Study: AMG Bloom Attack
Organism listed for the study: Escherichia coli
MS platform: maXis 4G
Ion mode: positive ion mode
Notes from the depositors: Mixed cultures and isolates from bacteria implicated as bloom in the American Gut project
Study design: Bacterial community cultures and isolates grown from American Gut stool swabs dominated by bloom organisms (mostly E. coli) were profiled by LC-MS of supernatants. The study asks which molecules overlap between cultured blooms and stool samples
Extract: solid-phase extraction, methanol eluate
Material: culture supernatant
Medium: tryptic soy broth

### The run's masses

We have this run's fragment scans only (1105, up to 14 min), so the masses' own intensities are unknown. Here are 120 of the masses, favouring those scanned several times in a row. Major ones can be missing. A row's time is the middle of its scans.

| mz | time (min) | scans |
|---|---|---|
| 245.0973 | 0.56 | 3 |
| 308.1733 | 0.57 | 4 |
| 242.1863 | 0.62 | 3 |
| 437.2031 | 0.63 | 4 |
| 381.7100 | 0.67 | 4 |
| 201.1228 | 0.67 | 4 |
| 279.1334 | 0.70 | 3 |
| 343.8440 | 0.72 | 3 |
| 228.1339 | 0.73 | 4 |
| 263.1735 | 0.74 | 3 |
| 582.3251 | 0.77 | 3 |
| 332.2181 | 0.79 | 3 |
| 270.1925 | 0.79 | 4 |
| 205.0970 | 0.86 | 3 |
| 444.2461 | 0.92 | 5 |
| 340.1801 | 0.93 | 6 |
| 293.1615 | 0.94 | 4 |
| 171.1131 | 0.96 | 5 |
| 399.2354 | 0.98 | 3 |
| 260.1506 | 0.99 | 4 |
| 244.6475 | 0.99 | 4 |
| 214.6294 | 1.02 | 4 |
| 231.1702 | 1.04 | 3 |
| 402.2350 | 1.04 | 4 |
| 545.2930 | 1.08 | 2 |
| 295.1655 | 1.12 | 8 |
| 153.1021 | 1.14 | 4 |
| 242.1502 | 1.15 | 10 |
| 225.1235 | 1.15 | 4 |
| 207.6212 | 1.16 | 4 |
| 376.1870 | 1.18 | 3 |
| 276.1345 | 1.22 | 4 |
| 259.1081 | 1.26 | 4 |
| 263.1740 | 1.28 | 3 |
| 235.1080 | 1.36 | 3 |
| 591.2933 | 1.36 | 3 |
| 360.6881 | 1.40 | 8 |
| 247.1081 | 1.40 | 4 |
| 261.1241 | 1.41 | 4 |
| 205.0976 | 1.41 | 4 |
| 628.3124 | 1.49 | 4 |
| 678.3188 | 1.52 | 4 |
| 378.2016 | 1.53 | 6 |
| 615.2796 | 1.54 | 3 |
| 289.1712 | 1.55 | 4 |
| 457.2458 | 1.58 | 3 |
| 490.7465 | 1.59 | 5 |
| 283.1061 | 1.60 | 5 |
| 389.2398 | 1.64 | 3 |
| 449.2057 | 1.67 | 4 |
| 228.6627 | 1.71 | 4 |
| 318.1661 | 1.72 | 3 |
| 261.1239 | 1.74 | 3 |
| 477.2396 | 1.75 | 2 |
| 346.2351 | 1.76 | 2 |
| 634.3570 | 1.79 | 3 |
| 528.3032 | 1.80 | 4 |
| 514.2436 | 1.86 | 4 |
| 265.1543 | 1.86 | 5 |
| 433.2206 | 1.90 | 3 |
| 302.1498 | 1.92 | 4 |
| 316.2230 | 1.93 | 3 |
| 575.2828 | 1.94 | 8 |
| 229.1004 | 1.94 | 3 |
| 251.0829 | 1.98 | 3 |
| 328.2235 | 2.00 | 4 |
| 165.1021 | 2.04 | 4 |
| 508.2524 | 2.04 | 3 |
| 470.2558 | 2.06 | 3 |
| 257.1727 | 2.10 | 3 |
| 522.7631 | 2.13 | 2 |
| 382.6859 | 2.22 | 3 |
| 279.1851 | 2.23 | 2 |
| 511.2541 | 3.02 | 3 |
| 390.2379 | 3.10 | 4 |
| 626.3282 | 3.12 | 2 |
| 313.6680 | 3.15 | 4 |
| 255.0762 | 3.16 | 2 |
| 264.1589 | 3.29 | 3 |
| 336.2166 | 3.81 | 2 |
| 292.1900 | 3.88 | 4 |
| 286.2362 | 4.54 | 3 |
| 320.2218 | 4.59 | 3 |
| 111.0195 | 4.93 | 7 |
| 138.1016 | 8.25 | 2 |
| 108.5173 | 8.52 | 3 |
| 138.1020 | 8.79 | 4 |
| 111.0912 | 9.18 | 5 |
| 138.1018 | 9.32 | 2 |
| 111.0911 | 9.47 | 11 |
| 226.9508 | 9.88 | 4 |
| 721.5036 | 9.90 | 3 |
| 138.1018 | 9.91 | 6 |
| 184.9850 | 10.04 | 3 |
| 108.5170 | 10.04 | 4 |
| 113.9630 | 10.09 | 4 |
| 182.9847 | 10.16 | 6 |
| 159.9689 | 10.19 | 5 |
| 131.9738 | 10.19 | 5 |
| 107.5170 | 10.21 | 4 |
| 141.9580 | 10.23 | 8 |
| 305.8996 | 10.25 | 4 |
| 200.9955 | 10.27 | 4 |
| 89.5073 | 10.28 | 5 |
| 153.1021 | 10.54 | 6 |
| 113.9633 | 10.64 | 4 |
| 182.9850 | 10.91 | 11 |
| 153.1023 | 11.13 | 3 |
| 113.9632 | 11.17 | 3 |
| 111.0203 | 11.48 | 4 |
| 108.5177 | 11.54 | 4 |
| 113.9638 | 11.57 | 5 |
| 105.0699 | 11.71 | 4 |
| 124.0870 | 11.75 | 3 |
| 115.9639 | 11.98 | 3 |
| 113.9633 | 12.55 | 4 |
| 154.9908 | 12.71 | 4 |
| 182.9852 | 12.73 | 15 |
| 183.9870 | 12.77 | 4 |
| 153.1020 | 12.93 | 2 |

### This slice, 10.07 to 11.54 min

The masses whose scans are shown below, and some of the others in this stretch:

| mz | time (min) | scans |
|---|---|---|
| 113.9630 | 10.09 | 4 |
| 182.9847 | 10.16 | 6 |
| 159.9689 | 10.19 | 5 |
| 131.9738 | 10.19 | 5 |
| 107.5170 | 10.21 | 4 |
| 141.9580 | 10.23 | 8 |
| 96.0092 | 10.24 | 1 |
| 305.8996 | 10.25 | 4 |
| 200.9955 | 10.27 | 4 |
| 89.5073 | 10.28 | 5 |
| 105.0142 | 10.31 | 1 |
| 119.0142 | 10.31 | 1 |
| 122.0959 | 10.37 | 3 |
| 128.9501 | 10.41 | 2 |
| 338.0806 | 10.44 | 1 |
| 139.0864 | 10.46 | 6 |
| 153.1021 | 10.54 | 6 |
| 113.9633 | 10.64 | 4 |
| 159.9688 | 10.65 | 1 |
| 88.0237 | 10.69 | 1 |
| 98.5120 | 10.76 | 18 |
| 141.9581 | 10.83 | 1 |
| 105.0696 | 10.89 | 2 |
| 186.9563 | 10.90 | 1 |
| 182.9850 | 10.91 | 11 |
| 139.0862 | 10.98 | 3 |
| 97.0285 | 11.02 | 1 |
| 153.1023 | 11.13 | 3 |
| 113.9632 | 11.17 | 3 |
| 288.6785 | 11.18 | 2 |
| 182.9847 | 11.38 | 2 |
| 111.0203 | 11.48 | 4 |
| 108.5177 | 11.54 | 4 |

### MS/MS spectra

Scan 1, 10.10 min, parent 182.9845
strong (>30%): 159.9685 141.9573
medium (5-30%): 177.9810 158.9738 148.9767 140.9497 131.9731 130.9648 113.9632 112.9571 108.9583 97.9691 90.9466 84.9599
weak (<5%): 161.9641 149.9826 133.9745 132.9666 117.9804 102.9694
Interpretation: Reads as inorganic or metal-containing ion. A better scan would help confirm this.

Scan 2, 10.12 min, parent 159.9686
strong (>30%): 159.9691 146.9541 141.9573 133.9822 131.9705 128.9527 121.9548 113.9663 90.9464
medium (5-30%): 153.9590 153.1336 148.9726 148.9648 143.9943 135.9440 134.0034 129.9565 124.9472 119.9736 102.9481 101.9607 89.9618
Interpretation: Reads as inorganic or metal-containing ion. A better scan would help confirm this.

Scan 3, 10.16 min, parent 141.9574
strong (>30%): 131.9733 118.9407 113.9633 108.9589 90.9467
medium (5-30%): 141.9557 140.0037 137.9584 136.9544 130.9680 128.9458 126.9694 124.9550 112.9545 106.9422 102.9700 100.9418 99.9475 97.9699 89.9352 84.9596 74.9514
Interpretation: Reads as inorganic or metal-containing ion.

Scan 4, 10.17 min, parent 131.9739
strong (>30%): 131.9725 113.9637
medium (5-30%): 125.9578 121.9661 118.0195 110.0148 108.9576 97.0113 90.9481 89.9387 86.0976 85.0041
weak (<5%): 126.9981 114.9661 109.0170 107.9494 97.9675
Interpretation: Reads as inorganic or metal-containing ion.

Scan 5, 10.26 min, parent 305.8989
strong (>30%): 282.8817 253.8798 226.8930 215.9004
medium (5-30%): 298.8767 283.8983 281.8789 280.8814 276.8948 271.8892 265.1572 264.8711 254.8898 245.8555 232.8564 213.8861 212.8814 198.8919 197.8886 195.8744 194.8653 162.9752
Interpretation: Reads as inorganic or metal-containing ion. A better scan would help confirm this.

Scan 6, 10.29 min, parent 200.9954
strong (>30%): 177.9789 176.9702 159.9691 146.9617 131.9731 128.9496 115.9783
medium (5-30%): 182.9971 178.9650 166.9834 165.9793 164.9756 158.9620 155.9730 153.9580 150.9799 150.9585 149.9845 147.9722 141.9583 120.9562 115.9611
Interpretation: Reads as inorganic or metal-containing ion.

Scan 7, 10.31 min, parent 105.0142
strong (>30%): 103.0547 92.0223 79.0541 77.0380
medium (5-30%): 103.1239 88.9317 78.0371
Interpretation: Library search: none. No confident formula.

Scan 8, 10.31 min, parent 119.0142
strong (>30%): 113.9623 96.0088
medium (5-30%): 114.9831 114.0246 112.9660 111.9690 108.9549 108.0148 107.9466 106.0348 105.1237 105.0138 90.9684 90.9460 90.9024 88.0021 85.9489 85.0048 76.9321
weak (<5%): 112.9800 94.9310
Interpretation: Reads as inorganic or metal-containing ion. A better scan would help confirm this.

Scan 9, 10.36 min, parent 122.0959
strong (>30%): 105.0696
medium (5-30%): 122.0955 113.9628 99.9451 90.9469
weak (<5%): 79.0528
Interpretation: The ion is C8H12N+. A better scan would help confirm this.
Peaks: 122.0955 = C8H12N+ precursor; 105.0696 = C8H9+ (loss of NH3); 79.0528 = C6H7+ (loss of C2H5N)

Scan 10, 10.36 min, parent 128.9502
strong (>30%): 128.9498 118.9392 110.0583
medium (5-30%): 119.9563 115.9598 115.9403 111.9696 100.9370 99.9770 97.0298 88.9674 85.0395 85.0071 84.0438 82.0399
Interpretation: Tentative composition C2H3Cl2O2+. A better scan would help confirm this. Some main peaks are unassigned, so the spectrum may be mixed.

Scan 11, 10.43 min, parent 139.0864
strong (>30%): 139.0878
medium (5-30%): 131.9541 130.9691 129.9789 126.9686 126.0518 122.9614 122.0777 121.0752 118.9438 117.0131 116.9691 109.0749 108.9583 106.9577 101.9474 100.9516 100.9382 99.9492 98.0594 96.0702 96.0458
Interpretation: Tentative composition C7H11N2O+.

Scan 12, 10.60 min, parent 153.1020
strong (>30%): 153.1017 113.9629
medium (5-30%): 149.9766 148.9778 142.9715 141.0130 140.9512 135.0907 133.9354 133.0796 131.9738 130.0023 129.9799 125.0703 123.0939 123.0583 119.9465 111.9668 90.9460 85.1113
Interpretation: The ion is C8H13N2O+. A better scan would help confirm this.

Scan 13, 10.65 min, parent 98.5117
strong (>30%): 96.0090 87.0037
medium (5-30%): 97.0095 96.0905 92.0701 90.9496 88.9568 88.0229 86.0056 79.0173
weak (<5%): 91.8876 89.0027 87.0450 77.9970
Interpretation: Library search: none. No confident formula.

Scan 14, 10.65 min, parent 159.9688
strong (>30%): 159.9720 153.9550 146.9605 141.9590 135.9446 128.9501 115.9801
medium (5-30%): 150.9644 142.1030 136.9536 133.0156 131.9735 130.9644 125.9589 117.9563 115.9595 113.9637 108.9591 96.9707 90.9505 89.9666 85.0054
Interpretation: Reads as inorganic or metal-containing ion. A better scan would help confirm this.

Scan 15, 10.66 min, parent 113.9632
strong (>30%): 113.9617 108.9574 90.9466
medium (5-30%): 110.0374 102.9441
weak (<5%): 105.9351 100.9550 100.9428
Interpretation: Reads as inorganic or metal-containing ion.

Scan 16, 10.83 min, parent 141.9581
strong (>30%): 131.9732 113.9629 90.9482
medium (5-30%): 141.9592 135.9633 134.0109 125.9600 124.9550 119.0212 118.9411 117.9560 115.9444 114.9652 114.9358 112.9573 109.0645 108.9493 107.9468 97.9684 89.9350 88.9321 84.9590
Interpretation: Reads as inorganic or metal-containing ion.

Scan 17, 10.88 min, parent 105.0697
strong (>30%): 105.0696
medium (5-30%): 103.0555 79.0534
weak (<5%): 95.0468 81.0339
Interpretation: The ion is C8H9+.

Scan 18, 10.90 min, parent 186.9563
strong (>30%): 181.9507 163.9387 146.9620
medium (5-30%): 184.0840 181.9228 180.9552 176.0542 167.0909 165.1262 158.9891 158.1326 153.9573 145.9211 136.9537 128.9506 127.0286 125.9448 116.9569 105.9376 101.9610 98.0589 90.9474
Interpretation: Tentative composition C4H5Cl2O4+. A better scan would help confirm this. Some main peaks are unassigned, so the spectrum may be mixed.

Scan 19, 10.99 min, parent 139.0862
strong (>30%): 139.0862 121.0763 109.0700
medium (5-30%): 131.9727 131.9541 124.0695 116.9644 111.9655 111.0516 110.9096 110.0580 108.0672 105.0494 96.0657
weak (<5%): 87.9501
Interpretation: The ion is C7H11N2O+. A better scan would help confirm this.

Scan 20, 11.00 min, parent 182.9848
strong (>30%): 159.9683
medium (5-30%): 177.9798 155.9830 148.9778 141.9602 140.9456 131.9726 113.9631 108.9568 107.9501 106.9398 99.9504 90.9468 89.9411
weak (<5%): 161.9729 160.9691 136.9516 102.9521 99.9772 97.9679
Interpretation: Reads as inorganic or metal-containing ion.

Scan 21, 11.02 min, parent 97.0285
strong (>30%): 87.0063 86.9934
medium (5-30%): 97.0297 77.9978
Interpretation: Tentative composition C5H5O2+. A better scan would help confirm this.

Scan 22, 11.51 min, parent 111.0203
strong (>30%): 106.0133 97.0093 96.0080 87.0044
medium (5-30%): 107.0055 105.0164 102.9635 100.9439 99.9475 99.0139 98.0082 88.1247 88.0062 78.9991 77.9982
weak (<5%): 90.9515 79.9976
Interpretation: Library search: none. No confident formula. Small ions: 96.0080 C4H2NO2+.

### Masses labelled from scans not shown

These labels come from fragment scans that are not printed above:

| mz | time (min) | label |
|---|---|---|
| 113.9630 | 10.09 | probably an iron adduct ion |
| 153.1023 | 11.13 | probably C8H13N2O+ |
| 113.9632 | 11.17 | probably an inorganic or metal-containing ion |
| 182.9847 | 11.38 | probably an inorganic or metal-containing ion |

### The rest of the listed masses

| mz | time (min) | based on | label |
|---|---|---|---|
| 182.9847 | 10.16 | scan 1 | probably an inorganic or metal-containing ion |
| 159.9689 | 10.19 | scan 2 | probably an inorganic or metal-containing ion |
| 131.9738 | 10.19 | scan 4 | probably an inorganic or metal-containing ion |
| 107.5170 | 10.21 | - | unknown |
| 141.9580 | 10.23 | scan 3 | probably an inorganic or metal-containing ion |
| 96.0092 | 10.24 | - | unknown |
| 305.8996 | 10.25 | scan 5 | probably an inorganic or metal-containing ion |
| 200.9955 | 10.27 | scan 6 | probably an inorganic or metal-containing ion |
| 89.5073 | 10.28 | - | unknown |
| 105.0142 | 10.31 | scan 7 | unknown |
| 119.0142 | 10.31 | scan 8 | probably an inorganic or metal-containing ion |
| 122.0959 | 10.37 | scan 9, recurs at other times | probably C8H12N+ (perhaps background, or a peak's tail) |
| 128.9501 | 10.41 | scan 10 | tentatively C2H3Cl2O2+ (the spectrum may be mixed) |
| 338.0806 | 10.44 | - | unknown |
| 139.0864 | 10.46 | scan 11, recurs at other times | tentatively C7H11N2O+ (perhaps background, or a peak's tail) |
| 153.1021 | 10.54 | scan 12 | probably C8H13N2O+ |
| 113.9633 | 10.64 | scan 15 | probably an inorganic or metal-containing ion |
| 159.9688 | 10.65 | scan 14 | probably an inorganic or metal-containing ion |
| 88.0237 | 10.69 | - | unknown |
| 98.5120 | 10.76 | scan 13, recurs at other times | unknown (perhaps background, or a peak's tail) |
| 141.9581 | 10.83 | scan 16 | probably an inorganic or metal-containing ion |
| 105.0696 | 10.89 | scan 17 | probably C8H9+ |
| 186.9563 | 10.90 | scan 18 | tentatively C4H5Cl2O4+ (the spectrum may be mixed) |
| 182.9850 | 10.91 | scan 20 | probably an inorganic or metal-containing ion |
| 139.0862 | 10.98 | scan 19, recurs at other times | probably C7H11N2O+ (perhaps background, or a peak's tail) |
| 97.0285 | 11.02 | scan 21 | tentatively C5H5O2+ |
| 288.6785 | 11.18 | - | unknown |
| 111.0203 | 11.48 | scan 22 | unknown |
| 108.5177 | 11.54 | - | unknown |